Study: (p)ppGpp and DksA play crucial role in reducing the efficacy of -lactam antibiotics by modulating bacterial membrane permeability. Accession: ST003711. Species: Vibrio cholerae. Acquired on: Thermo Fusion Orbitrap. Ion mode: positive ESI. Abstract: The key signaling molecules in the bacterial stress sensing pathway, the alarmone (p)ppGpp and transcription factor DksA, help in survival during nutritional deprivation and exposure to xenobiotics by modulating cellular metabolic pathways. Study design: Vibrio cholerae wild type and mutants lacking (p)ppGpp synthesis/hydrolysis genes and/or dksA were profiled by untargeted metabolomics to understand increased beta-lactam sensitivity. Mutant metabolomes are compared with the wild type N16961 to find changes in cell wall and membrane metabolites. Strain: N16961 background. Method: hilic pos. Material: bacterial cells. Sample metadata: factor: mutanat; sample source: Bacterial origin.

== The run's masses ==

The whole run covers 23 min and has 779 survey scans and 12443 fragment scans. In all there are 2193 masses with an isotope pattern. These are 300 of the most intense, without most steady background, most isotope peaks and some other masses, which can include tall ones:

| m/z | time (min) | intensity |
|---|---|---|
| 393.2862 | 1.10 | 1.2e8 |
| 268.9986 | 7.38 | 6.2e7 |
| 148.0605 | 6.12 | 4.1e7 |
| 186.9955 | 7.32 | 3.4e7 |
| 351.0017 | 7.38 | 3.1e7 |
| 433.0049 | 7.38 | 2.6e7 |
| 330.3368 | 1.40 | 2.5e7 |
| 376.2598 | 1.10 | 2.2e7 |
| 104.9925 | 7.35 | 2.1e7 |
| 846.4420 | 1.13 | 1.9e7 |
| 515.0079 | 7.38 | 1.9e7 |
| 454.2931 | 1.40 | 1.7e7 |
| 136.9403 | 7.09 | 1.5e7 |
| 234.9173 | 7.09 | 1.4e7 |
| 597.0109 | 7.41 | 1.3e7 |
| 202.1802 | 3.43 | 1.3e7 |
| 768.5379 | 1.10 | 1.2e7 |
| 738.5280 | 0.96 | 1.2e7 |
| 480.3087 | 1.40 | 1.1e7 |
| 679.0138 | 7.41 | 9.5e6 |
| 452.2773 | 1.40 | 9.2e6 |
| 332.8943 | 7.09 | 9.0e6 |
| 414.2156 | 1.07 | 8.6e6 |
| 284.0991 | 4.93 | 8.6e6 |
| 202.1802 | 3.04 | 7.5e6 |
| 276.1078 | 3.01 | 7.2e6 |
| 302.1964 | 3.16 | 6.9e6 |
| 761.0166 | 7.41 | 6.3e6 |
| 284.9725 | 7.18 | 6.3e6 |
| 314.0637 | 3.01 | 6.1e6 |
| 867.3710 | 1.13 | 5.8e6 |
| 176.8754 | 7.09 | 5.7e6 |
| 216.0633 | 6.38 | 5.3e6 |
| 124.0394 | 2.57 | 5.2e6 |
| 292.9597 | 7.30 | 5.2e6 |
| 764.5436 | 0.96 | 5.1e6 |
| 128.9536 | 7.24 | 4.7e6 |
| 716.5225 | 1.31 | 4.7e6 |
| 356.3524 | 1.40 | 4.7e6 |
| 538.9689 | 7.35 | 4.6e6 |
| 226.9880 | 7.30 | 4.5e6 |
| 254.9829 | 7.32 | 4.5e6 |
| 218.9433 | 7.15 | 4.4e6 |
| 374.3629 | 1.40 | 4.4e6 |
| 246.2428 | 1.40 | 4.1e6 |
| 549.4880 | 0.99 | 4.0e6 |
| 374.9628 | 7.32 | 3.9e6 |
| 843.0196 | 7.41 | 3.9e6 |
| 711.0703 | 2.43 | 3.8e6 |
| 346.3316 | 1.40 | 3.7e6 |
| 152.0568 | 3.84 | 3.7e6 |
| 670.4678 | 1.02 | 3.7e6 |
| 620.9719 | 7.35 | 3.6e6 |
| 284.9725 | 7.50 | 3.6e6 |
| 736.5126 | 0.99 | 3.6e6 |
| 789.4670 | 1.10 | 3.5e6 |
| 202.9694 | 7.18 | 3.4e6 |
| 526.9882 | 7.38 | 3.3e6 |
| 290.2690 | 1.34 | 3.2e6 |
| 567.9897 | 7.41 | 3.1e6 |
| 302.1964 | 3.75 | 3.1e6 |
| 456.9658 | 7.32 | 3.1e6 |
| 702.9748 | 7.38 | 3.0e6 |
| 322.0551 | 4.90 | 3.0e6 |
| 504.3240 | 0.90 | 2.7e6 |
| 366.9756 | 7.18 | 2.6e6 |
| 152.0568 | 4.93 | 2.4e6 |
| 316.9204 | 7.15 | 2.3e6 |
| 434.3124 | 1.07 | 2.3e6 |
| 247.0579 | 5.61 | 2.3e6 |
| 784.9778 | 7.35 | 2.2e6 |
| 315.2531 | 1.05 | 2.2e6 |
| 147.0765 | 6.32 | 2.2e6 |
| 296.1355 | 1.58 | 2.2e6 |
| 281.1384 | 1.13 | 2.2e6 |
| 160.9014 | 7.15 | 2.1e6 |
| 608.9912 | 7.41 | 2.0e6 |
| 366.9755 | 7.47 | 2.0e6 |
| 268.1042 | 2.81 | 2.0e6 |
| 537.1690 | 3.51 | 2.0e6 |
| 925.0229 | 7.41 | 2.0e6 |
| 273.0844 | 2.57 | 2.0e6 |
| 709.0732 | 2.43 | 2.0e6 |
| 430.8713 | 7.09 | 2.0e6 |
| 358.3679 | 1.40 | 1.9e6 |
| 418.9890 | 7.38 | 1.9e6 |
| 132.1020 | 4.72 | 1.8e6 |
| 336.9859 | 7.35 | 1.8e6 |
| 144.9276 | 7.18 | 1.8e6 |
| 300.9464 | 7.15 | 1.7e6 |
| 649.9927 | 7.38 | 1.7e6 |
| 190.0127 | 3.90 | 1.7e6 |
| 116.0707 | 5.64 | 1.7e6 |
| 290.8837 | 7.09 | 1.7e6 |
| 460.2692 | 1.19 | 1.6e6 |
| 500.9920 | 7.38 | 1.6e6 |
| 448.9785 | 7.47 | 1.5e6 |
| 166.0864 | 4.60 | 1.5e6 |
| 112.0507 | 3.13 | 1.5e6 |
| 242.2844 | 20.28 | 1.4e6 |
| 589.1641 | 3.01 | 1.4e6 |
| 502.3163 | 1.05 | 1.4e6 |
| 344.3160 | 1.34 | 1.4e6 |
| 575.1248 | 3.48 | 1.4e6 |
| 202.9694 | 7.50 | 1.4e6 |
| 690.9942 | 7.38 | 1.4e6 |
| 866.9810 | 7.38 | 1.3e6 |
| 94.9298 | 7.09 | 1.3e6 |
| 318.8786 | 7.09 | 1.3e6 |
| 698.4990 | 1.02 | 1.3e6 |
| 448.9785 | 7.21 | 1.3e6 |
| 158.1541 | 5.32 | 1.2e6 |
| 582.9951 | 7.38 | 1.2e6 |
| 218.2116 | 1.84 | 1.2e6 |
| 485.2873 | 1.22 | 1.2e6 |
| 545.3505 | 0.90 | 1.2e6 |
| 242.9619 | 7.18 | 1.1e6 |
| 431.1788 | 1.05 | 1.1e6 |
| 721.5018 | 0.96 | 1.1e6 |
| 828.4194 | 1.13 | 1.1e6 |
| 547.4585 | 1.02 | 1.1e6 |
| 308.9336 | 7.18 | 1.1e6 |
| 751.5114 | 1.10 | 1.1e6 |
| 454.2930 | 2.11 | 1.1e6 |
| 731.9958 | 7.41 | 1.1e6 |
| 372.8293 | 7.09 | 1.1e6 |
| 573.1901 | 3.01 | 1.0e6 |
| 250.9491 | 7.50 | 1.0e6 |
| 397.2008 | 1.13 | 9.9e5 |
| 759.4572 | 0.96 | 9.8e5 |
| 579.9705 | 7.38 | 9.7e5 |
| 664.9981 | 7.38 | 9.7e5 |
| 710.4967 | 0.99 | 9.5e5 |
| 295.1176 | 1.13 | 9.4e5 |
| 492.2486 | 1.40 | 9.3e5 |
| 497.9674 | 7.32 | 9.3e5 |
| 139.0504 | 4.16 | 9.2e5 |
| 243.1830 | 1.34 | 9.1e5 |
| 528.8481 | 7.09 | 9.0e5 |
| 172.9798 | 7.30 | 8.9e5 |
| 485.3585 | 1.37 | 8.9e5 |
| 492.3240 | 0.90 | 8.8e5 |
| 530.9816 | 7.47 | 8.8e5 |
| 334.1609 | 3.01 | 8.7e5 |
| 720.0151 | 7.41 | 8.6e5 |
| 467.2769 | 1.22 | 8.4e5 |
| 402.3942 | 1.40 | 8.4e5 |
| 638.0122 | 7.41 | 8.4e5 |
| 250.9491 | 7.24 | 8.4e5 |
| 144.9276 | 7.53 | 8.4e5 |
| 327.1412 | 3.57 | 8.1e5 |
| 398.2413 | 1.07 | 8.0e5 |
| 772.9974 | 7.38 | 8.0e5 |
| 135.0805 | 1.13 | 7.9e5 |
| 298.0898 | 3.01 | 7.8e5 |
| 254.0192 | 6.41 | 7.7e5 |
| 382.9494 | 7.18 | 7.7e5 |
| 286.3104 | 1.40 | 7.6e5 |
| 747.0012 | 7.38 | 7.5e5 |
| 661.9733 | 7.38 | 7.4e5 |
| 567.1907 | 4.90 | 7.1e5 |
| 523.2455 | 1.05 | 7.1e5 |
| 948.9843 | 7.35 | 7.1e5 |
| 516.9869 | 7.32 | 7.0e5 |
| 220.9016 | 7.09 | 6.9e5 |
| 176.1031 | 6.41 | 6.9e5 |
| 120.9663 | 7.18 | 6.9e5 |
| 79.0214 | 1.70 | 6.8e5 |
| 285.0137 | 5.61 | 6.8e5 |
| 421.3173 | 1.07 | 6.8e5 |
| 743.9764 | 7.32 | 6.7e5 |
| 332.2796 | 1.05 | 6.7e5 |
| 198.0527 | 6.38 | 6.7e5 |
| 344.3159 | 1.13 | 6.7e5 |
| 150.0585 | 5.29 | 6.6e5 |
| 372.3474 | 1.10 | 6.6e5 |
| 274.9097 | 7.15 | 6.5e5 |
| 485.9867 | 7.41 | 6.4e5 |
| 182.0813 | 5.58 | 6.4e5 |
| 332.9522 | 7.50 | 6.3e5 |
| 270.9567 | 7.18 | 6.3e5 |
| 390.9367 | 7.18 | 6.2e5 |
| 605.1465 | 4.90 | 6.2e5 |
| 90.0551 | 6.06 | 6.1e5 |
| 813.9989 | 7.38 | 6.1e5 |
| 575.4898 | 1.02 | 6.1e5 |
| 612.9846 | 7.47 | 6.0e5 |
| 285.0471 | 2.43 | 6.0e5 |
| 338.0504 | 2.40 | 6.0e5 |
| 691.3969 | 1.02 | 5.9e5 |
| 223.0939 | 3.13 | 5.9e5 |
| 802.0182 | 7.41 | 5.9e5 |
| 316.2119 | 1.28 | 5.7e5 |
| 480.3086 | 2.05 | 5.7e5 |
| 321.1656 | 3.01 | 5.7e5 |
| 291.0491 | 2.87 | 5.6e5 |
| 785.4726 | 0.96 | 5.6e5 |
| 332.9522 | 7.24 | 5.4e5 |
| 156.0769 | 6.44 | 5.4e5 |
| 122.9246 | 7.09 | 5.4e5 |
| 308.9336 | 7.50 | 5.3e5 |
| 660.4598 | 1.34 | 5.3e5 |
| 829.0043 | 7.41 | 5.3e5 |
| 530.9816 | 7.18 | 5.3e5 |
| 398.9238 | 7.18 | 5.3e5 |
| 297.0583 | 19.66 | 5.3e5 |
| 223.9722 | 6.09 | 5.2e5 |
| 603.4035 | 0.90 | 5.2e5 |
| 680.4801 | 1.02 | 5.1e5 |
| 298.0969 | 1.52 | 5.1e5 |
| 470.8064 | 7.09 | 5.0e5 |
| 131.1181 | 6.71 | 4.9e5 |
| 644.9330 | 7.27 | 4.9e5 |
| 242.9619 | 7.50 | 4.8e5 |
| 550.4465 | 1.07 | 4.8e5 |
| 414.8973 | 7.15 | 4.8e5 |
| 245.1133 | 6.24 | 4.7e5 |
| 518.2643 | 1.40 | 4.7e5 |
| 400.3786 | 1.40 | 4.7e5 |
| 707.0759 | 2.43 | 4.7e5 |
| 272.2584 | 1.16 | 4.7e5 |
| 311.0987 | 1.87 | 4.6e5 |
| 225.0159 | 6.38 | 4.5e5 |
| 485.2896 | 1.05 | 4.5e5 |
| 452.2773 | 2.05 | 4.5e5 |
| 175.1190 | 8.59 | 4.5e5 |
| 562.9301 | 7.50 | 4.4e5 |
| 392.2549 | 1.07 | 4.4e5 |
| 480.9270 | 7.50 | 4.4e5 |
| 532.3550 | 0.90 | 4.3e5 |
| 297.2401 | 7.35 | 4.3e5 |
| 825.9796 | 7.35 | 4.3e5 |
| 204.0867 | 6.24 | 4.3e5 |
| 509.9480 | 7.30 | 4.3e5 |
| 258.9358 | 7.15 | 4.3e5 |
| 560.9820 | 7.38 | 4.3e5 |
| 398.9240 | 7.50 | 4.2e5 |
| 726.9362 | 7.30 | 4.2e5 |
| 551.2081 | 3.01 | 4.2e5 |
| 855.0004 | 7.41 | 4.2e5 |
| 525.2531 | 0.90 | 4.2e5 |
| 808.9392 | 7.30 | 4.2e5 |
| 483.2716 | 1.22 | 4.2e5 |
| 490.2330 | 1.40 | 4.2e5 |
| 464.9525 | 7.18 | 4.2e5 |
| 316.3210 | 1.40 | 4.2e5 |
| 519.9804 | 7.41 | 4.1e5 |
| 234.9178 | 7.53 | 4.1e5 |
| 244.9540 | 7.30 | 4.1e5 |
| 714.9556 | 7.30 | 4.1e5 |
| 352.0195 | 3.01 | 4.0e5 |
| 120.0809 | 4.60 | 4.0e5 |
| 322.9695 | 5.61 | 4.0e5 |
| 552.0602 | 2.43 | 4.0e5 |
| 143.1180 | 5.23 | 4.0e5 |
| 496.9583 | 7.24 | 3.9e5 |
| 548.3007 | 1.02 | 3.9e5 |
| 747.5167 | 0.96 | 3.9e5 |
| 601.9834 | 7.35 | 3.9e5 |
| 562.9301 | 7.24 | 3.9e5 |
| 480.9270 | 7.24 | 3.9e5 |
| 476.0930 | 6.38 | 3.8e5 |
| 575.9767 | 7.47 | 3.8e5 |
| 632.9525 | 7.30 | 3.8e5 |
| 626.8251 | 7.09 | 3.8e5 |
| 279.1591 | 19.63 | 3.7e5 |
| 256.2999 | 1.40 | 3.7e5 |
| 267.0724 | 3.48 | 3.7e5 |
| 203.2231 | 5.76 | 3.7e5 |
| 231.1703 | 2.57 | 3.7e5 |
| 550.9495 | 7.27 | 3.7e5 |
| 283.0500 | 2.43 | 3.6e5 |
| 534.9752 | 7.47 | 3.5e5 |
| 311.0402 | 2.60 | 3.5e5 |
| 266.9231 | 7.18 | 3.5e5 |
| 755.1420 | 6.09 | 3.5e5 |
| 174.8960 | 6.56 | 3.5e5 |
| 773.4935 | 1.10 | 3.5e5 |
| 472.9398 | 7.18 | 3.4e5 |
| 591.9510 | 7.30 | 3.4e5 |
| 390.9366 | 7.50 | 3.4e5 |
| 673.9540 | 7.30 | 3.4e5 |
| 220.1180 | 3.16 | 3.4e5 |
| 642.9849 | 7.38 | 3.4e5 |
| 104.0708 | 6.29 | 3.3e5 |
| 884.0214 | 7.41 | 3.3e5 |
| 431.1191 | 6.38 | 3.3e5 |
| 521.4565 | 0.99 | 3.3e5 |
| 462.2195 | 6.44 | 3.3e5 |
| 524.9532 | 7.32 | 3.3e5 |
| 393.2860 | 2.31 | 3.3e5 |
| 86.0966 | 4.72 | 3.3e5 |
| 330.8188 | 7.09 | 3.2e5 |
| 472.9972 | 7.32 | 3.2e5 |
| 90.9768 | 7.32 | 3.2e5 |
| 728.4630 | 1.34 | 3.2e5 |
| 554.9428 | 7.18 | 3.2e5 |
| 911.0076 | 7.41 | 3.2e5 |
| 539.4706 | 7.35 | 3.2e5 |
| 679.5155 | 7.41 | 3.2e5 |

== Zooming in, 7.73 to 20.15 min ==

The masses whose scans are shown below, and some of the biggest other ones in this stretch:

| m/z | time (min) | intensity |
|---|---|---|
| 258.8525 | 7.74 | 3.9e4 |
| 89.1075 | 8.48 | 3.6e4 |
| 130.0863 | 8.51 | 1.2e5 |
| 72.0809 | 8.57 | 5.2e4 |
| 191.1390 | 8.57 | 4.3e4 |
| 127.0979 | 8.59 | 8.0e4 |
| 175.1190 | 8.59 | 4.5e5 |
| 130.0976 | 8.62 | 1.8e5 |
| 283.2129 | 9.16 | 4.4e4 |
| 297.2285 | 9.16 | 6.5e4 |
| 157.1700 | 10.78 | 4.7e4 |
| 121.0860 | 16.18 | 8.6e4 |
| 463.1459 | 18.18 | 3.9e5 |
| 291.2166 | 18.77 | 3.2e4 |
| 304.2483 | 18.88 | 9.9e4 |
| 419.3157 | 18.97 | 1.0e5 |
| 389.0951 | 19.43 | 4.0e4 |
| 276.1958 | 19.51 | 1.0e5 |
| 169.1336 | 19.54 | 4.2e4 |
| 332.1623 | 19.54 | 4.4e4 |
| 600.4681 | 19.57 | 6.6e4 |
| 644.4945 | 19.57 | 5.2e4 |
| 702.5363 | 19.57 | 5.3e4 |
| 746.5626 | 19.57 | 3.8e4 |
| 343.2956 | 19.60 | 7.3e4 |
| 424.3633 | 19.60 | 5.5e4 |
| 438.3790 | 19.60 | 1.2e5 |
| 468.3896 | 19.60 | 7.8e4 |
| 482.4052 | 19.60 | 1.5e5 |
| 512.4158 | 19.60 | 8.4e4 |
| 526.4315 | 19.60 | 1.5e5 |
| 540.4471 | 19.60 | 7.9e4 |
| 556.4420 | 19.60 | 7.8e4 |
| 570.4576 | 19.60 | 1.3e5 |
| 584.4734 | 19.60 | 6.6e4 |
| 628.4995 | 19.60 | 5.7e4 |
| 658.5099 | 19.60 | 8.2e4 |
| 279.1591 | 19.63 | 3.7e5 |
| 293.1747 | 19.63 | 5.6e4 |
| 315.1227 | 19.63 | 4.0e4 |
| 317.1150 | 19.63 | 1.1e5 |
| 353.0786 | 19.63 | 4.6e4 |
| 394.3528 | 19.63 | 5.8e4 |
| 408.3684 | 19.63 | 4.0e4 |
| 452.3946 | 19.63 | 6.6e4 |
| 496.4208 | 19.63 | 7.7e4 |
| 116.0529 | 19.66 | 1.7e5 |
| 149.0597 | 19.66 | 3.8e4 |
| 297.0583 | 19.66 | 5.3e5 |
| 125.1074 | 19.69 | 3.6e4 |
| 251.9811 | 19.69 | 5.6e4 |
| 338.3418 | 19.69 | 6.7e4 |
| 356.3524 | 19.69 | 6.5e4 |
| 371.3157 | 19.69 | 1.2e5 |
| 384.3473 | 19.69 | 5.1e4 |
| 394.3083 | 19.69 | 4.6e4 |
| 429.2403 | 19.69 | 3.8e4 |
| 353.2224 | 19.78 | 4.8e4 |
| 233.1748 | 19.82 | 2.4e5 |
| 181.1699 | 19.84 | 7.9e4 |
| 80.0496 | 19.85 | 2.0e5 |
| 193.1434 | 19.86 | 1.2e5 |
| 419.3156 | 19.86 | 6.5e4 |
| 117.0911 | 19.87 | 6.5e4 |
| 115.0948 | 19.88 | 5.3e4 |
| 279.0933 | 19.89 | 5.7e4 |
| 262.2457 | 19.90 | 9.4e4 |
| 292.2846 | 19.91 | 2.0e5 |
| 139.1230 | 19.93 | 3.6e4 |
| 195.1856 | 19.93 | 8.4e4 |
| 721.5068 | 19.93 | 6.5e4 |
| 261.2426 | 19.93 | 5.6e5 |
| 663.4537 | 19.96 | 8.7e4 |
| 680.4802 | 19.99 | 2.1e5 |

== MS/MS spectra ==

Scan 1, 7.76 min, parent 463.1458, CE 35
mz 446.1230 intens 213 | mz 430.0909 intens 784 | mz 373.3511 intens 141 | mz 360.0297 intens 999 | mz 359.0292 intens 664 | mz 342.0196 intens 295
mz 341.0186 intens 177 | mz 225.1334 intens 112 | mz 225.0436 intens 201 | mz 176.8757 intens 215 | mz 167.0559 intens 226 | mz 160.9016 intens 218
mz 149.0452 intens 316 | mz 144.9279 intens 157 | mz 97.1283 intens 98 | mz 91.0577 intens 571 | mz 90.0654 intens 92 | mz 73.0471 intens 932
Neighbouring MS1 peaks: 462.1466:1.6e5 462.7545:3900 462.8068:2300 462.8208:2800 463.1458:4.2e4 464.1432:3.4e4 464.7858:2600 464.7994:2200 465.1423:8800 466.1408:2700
Reads as siloxane background ion.

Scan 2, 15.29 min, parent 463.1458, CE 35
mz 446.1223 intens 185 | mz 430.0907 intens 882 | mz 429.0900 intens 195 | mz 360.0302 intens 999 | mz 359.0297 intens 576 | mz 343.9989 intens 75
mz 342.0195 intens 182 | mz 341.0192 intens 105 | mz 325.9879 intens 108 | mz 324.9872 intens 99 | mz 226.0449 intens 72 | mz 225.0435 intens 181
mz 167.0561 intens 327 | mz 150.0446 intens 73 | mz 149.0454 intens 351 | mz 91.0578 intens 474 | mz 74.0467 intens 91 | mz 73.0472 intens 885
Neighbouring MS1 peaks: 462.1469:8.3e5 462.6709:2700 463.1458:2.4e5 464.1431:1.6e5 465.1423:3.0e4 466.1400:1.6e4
Reads as siloxane background ion.

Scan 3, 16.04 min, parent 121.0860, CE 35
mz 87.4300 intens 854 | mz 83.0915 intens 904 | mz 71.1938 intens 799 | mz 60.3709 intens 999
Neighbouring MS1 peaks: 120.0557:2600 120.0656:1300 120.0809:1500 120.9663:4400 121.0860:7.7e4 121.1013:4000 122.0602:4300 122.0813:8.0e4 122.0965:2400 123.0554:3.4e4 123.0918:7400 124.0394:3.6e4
Tentative composition C5H13O3+. This scan alone may not settle the call. Some main peaks are unassigned, so the spectrum may be mixed.

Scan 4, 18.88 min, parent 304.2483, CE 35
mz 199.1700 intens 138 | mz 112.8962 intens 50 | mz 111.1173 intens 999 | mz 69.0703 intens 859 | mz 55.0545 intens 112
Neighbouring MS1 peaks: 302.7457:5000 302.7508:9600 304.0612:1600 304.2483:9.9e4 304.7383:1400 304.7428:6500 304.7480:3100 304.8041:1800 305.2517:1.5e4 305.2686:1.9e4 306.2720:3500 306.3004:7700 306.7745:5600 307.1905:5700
The ion is C16H34NO4+. Class: Carboxylic acids and derivatives.
Assigned peaks: 199.1700 C12H23O2+; 111.1173 C8H15+; 69.0703 C5H9+; 55.0545 C4H7+

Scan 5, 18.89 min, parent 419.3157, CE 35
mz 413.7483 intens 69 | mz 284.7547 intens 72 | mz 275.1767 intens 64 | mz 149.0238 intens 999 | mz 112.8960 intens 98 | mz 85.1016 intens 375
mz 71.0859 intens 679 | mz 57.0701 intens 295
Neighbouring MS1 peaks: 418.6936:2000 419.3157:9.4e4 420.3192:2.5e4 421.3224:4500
Level 4: C26H43O4+.
Assigned peaks: 149.0238 C8H5O3+; 85.1016 C6H13+; 71.0859 C5H11+; 57.0701 C4H9+

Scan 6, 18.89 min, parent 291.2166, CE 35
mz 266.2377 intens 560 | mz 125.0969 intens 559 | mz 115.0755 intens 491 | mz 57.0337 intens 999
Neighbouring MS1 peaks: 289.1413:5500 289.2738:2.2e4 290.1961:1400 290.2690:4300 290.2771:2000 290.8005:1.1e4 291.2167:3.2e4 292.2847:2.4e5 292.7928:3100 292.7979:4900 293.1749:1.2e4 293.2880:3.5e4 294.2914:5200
The ion is C15H31O5+.
Assigned peaks: 125.0969 C8H13O+; 115.0755 C6H11O2+; 57.0337 C3H5O+

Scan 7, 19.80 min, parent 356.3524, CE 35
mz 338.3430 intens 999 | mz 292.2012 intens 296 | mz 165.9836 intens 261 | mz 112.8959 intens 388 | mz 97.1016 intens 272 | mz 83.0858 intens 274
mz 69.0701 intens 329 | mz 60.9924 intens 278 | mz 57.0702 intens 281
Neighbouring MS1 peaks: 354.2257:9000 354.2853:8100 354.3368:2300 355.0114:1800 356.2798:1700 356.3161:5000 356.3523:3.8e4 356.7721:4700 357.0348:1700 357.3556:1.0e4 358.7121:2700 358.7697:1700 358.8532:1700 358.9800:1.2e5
The ion is C22H46NO2+.
Chance of each structure for C22H45NO2 [M+H]+: N-butyl-12-hydroxyoctadecanamide, CCCCCCC(O)CCCCCCCCCCC(=O)NCCCC: 0.09; 2-hydroxydocosanamide, CCCCCCCCCCCCCCCCCCCCC(O)C(N)=O (in silico): 0.03; other: 0.88
Assigned peaks: 338.3430 C22H44NO+ loss of H2O; 97.1016 C7H13+; 83.0858 C6H11+; 69.0701 C5H9+; 57.0702 C4H9+

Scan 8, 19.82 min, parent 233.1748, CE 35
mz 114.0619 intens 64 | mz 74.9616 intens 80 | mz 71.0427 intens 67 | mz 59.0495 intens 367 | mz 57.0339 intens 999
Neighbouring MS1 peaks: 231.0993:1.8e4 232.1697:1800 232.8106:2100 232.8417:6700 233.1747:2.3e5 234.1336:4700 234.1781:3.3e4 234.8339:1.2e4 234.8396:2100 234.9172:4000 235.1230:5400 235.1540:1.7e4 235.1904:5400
The ion is C12H25O4+.
Chance of each structure: Tetrapropylene glycol, CC(O)COC(C)COC(C)COC(C)CO as [M+H-H2O]+: 0.05; CC=COCC(C)OCC(C)OCC(C)O as [M+H]+: 0.05; 3-[3-(3-prop-2-enoxypropoxy)propoxy]propan-1-ol, C=CCOCCCOCCCOCCCO as [M+H]+: 0.05; CC=COC(C)COCC(C)OCC(C)O as [M+H]+ (in silico): 0.04; other: 0.81
Assigned peaks: 59.0495 C3H7O+; 57.0339 C3H5O+

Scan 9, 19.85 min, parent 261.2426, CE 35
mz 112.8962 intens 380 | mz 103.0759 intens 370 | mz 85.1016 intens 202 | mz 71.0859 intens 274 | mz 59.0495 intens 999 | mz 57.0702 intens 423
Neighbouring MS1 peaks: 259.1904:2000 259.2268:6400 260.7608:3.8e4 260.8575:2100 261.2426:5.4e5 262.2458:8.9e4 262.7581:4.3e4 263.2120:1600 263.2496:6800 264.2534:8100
Likely formula C15H32O3 ([M+H]+, ion C15H33O3+).
Chance of each structure for C15H32O3 [M+H]+: 1-[2-(2-methoxyethoxy)ethoxy]decane, CCCCCCCCCCOCCOCCOC: 0.45; other: 0.55
Assigned peaks: 103.0759 C5H11O2+; 85.1016 C6H13+; 71.0859 C5H11+; 59.0495 C3H7O+; 57.0702 C4H9+

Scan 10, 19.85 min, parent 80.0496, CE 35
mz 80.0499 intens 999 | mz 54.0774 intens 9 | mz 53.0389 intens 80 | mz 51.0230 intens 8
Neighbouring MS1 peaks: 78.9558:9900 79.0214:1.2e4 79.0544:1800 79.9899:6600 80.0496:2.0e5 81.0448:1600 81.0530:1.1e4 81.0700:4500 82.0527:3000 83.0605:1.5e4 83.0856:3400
The ion is C5H6N+.
Assigned peaks: 80.0499 precursor; 53.0389 C4H5+ loss of HCN; 51.0230 C4H3+ loss of CH3N

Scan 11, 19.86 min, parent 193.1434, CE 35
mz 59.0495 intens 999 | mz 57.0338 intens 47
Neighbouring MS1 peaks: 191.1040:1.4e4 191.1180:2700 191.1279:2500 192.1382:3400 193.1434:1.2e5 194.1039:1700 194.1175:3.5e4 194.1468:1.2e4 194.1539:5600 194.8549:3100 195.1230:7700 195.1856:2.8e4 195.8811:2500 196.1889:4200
Likely formula C9H20O4 ([M+H]+, ion C9H21O4+). Class: Organooxygen compounds.
Chance of each structure for C9H20O4 [M+H]+: 2-[2-(2-hydroxypropoxy)propoxy]propan-1-ol, CC(O)COC(C)COC(C)CO: 0.19; 1-[2-(2-hydroxypropoxy)propoxy]propan-2-ol, CC(O)COCC(C)OCC(C)O: 0.10; 3-[3-(3-hydroxypropoxy)propoxy]propan-1-ol, OCCCOCCCOCCCO: 0.07; other: 0.64
Assigned peaks: 59.0495 C3H7O+; 57.0338 C3H5O+

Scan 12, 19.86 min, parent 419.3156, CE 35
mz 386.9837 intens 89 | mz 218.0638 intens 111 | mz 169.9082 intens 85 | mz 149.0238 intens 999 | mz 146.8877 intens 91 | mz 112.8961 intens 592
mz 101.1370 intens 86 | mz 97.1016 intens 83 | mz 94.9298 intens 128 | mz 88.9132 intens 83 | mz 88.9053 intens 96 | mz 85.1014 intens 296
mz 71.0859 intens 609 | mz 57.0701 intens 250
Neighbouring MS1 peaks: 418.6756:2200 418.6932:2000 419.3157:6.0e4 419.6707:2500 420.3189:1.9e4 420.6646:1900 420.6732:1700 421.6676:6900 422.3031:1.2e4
Likely formula C26H42O4 ([M+H]+, ion C26H43O4+). Class: Benzene and substituted derivatives.
Assigned peaks: 149.0238 C8H5O3+; 97.1016 C7H13+; 85.1014 C6H13+; 71.0859 C5H11+; 57.0701 C4H9+

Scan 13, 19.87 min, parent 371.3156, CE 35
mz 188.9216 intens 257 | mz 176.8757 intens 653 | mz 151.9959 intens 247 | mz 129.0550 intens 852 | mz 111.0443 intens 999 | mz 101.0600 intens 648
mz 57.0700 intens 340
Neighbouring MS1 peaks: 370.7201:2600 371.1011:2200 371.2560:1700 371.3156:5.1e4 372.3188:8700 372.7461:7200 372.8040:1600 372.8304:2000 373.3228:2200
Likely formula C22H42O4 ([M+H]+, ion C22H43O4+). Class: Fatty Acyls.
Assigned peaks: 129.0550 C6H9O3+; 111.0443 C6H7O2+; 101.0600 C5H9O2+; 57.0700 C4H9+

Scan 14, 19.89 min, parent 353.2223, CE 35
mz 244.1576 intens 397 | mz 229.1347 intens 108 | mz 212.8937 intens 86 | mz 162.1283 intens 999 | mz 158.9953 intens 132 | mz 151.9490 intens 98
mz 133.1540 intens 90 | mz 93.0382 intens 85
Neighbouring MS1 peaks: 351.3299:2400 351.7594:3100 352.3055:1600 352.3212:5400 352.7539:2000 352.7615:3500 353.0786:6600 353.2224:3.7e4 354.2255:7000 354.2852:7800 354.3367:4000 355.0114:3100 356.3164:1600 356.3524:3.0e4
The ion is C22H29N2O2+.
Assigned peaks: 244.1576 C15H20N2O+•; 229.1347 C14H17N2O+; 162.1283 C11H16N+

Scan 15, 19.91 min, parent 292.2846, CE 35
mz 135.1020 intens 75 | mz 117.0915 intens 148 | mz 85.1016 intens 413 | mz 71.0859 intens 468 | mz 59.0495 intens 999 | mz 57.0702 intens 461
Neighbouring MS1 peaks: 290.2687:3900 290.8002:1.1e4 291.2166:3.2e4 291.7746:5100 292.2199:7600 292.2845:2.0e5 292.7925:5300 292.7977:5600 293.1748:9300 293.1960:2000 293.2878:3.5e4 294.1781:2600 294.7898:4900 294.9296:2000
Likely formula C16H34O3 ([M+NH4]+, ion C16H38NO3+).
Assigned peaks: 135.1020 C6H15O3+; 117.0915 C6H13O2+; 85.1016 C6H13+; 71.0859 C5H11+; 59.0495 C3H7O+; 57.0702 C4H9+

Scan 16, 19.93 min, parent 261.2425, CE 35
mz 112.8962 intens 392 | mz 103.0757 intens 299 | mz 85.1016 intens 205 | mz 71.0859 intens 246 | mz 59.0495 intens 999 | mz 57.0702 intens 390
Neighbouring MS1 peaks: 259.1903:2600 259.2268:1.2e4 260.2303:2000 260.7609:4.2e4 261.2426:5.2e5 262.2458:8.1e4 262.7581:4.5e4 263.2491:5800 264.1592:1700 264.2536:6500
Likely formula C15H32O3 ([M+H]+, ion C15H33O3+). Class: Organooxygen compounds.
Chance of each structure for C15H32O3 [M+H]+: 1-[2-(2-methoxyethoxy)ethoxy]decane, CCCCCCCCCCOCCOCCOC: 0.45; other: 0.55
Assigned peaks: 103.0757 C5H11O2+; 85.1016 C6H13+; 71.0859 C5H11+; 59.0495 C3H7O+; 57.0702 C4H9+

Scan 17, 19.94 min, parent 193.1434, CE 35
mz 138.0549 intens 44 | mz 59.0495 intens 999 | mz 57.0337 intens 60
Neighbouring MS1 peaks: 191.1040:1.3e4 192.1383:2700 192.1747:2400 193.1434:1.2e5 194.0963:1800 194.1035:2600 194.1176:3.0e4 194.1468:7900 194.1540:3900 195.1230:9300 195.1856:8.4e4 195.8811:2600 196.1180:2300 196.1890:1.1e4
The ion is C9H21O4+.
Chance of each structure for C9H20O4 [M+H]+: 2-[2-(2-hydroxypropoxy)propoxy]propan-1-ol, CC(O)COC(C)COC(C)CO: 0.26; CC(CO)OCCCOCCCO (in silico): 0.04; other: 0.70
Assigned peaks: 59.0495 C3H7O+; 57.0337 C3H5O+

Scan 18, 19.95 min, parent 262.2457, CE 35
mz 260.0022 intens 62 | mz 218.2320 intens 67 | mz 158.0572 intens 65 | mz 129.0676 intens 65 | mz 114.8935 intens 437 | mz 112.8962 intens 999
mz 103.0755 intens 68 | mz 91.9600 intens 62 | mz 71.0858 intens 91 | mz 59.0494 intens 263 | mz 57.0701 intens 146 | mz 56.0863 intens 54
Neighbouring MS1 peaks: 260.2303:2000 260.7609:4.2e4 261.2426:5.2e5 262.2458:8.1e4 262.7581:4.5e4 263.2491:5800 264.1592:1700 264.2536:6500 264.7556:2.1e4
The ion is C15H33O3+. The selected precursor is its M+1 isotope peak.

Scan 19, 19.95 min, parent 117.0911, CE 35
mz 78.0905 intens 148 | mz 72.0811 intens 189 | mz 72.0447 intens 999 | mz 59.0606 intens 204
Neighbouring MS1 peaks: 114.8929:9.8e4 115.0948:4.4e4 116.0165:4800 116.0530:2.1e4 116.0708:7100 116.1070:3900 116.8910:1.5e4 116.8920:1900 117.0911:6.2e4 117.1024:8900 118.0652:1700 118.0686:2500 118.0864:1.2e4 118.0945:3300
Likely formula C6H12O2 ([M+H]+, ion C6H13O2+). Some main peaks are unassigned, so the spectrum may be mixed.

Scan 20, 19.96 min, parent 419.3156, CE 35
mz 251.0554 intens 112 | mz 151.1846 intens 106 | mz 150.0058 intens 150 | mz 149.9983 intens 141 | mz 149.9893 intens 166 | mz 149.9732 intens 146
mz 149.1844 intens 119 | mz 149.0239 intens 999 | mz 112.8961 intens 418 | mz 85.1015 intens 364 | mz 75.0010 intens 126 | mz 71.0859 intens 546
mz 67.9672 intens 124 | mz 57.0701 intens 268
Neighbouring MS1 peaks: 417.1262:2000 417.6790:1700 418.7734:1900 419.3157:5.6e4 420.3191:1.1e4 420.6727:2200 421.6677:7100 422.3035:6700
[M+H]+ of C26H42O4; a weak lead is Diisononyl phthalate, CC(C)CCCCCCOC(=O)c1ccccc1C(=O)OCCCCCCC(C)C or something close to it. This scan alone may not settle the call.
Assigned peaks: 149.0239 C8H5O3+; 85.1015 C6H13+; 71.0859 C5H11+; 57.0701 C4H9+

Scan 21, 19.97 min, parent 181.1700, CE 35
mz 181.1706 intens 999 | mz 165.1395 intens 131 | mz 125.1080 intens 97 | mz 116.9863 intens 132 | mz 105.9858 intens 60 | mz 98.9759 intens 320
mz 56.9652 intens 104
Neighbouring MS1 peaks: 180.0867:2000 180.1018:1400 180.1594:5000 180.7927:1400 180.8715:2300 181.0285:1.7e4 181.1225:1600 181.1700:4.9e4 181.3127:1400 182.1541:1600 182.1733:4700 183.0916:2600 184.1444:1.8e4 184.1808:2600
The ion is C11H21N2+. Another ion of the same compound would help confirm this.

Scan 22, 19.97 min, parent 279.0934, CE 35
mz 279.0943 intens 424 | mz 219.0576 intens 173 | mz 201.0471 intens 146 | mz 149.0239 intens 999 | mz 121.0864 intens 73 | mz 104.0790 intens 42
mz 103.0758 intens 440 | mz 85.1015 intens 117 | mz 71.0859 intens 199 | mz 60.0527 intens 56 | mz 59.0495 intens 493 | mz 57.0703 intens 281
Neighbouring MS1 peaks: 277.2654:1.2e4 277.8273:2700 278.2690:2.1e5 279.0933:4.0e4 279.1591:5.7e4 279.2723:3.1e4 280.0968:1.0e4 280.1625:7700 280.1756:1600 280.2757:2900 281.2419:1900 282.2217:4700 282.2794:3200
Tentative composition C18H16OP+. The spectrum may be mixed.

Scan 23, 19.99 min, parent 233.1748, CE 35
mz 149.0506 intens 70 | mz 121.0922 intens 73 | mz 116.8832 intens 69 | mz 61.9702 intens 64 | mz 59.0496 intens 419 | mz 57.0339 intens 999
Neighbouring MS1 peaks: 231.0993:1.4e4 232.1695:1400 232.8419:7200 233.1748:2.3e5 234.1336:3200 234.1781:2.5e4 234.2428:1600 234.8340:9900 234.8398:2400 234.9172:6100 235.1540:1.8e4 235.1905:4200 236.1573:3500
Tentative composition C12H25O4+.
Chance of each structure: 3-[3-(3-prop-2-enoxypropoxy)propoxy]propan-1-ol, C=CCOCCCOCCCOCCCO as [M+H]+: 0.06; Tetrapropylene glycol, CC(O)COC(C)COC(C)COC(C)CO as [M+H-H2O]+: 0.06; CC=COC(C)COCC(C)OCC(C)O as [M+H]+ (in silico): 0.03; other: 0.85
Assigned peaks: 59.0496 C3H7O+; 57.0339 C3H5O+

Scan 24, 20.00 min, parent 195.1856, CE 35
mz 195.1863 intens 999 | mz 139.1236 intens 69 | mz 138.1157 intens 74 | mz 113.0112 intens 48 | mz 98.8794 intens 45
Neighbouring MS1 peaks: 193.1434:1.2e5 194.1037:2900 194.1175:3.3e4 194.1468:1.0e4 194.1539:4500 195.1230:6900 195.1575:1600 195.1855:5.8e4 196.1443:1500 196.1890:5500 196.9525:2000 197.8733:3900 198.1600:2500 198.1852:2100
The ion is C12H23N2+.
Assigned peaks: 195.1863 precursor; 139.1236 C8H15N2+ loss of C4H8

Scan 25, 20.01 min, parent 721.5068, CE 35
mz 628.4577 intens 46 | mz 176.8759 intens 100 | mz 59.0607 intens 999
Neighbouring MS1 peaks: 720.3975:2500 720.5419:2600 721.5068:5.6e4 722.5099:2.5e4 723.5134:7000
Tentative composition C44H70N2O4P+. Another ion of the same compound would help confirm this.
Assigned peaks: 59.0607 C2H7N2+

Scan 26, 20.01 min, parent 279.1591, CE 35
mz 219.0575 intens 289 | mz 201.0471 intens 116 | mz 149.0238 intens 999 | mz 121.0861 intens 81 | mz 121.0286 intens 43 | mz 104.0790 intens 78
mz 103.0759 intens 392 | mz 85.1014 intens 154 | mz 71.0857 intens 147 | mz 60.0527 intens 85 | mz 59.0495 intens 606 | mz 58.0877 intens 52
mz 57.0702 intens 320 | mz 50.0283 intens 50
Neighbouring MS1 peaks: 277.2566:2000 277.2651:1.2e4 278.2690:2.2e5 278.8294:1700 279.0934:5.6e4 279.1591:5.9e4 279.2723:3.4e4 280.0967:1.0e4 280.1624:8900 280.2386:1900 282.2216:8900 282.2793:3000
The ion is C16H23O4+. Class: Benzene and substituted derivatives.
Chance of each structure for C16H22O4 [M+H]+: Octyl hydrogen phthalate, CCCCCCCCOC(=O)c1ccccc1C(=O)O: 0.16; Dibutyl phthalate, CCCCOC(=O)c1ccccc1C(=O)OCCCC: 0.06; Diisobutyl phthalate, CC(C)COC(=O)c1ccccc1C(=O)OCC(C)C: 0.05; other: 0.73
Assigned peaks: 149.0238 C8H5O3+; 121.0861 C5H13O3+; 121.0286 C7H5O2+; 103.0759 C5H11O2+; 85.1014 C6H13+; 71.0857 C5H11+; 59.0495 C3H7O+; 57.0702 C4H9+

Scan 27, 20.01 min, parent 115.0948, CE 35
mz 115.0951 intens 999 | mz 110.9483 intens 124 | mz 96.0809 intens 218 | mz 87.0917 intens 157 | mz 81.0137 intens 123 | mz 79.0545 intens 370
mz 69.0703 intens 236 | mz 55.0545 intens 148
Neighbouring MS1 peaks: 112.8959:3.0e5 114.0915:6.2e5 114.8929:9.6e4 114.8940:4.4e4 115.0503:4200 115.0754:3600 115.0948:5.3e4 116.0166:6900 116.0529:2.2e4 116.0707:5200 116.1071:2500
Tentatively Caprolactam, OC1=NCCCCC1 (C6H11NO, [M+H]+). The selected precursor is its M+1 isotope peak. The spectrum may be mixed.

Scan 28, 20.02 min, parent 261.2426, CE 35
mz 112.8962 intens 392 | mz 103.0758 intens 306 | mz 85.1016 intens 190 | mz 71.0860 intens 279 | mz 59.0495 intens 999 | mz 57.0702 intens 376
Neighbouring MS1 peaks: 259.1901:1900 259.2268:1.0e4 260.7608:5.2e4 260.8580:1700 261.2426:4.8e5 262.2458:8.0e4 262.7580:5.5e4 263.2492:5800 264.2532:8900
Likely formula C15H32O3 ([M+H]+, ion C15H33O3+).
Chance of each structure for C15H32O3 [M+H]+: 1-[2-(2-methoxyethoxy)ethoxy]decane, CCCCCCCCCCOCCOCCOC: 0.45; other: 0.55
Assigned peaks: 103.0758 C5H11O2+; 85.1016 C6H13+; 71.0860 C5H11+; 59.0495 C3H7O+; 57.0702 C4H9+

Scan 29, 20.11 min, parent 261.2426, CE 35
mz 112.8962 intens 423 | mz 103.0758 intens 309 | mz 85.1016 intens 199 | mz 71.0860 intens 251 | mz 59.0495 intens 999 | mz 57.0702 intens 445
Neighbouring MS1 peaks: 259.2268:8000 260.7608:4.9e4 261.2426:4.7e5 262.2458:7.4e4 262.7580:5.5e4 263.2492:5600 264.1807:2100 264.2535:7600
Likely formula C15H32O3 ([M+H]+, ion C15H33O3+). Class: Organooxygen compounds.
Chance of each structure for C15H32O3 [M+H]+: 1-[2-(2-methoxyethoxy)ethoxy]decane, CCCCCCCCCCOCCOCCOC: 0.45; other: 0.55
Assigned peaks: 103.0758 C5H11O2+; 85.1016 C6H13+; 71.0860 C5H11+; 59.0495 C3H7O+; 57.0702 C4H9+

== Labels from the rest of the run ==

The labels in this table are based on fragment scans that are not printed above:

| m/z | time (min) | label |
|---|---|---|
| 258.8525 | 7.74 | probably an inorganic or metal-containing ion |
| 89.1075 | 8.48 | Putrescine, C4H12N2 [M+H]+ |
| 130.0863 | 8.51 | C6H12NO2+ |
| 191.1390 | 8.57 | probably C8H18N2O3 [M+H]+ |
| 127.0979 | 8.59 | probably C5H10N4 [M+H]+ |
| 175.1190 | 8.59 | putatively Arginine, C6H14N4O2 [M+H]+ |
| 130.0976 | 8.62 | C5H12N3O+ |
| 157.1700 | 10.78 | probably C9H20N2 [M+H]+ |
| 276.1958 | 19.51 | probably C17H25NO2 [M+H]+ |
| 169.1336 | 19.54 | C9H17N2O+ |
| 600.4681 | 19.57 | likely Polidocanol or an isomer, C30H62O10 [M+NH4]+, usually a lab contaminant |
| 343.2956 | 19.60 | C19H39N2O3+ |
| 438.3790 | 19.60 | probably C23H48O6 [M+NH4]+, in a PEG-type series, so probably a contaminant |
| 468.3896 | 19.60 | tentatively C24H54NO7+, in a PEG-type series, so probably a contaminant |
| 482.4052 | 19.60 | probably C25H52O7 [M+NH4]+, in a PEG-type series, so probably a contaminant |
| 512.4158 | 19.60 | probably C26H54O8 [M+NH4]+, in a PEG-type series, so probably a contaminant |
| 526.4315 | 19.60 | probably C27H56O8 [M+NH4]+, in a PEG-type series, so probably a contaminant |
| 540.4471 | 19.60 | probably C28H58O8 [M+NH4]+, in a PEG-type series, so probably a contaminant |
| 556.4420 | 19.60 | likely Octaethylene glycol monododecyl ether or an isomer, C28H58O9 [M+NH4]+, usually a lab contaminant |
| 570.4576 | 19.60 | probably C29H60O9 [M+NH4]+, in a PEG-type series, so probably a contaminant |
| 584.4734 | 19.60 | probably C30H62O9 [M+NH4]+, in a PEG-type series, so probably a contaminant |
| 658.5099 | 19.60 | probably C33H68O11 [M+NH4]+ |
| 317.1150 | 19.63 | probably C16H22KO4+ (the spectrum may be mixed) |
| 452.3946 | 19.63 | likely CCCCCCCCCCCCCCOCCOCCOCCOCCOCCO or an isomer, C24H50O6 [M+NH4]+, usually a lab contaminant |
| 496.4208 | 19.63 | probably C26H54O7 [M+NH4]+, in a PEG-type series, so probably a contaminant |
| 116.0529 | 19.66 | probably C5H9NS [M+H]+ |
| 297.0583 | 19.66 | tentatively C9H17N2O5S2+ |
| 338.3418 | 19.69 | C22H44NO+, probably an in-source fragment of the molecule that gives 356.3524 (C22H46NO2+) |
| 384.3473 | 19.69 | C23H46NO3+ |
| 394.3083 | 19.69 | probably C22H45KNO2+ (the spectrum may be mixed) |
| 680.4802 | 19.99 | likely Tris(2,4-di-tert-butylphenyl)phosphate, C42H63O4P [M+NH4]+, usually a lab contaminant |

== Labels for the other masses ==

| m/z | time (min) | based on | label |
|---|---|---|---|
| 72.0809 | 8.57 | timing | probably [M+H-NH3]+ of the molecule that gives 89.1075 (Putrescine) |
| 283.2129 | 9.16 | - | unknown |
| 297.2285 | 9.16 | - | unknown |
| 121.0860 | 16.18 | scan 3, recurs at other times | tentatively C5H13O3+ (the spectrum may be mixed) (perhaps background, or a peak's tail) |
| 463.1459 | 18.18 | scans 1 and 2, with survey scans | probably an isotope peak of 462.1469 |
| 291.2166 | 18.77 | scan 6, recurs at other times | C15H31O5+ (perhaps background, or a peak's tail) |
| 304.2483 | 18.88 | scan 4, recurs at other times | C16H34NO4+ (perhaps background, or a peak's tail) |
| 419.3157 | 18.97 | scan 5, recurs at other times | C26H43O4+ (perhaps background, or a peak's tail) |
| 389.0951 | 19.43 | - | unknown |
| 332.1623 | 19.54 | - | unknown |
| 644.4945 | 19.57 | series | likely a PEG-type polymer or detergent, in a series 44.026 Da apart in neutral mass |
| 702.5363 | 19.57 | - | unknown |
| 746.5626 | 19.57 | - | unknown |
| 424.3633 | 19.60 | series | likely a PEG-type polymer or detergent, in a series 44.026 Da apart in neutral mass |
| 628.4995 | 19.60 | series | likely a PEG-type polymer or detergent, in a series 44.026 Da apart in neutral mass |
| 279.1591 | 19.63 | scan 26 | C16H23O4+ |
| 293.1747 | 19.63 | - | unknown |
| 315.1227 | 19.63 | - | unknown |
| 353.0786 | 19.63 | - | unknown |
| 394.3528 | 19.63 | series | likely a PEG-type polymer or detergent, in a series 44.026 Da apart in neutral mass |
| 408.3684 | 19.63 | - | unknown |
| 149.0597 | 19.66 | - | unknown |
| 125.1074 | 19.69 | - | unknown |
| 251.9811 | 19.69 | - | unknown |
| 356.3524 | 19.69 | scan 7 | C22H46NO2+ |
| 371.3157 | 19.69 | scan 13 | probably C22H42O4 [M+H]+ |
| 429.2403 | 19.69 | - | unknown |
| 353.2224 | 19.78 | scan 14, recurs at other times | C22H29N2O2+ (perhaps background, or a peak's tail) |
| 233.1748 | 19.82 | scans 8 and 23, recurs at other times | C12H25O4+ (perhaps background, or a peak's tail) |
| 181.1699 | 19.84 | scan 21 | probably C11H21N2+ |
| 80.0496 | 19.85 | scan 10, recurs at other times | C5H6N+ (perhaps background, or a peak's tail) |
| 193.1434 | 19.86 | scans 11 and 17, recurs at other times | probably C9H20O4 [M+H]+ (perhaps background, or a peak's tail) |
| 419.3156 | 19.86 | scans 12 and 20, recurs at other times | tentatively Diisononyl phthalate or an isomer, C26H42O4 [M+H]+, usually a lab contaminant (perhaps background, or a peak's tail) |
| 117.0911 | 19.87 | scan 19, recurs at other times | probably C6H12O2 [M+H]+ (the spectrum may be mixed) (perhaps background, or a peak's tail) |
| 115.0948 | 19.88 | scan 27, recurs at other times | perhaps an isotope peak of C6H12NO+ (perhaps background, or a peak's tail) |
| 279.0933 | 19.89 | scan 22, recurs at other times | tentatively C18H16OP+ (the spectrum may be mixed) (perhaps background, or a peak's tail) |
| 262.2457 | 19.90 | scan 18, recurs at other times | perhaps an isotope peak of C15H33O3+ (perhaps background, or a peak's tail) |
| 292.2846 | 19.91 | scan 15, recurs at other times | probably C16H34O3 [M+NH4]+ (perhaps background, or a peak's tail) |
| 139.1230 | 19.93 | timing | probably an in-source fragment of the molecule that gives 195.1856 (C12H23N2+) |
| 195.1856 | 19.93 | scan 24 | C12H23N2+ |
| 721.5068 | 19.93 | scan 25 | tentatively C44H70N2O4P+ |
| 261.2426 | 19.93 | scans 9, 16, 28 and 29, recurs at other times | probably C15H32O3 [M+H]+ (perhaps background, or a peak's tail) |
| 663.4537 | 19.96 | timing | probably [M+H]+ of the molecule that gives 680.4802 (likely Tris(2,4-di-tert-butylphenyl)phosphate), usually a lab contaminant |

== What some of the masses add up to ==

- At 8.48 min, 2 masses probably come from one molecule, Putrescine (C4H12N2): 89.1075 [M+H]+ and 72.0809 [M+H-NH3]+.
- At 19.99 min, 2 masses probably come from one molecule, likely Tris(2,4-di-tert-butylphenyl)phosphate (C42H63O4P), usually a lab contaminant: 680.4802 [M+NH4]+ and 663.4537 [M+H]+.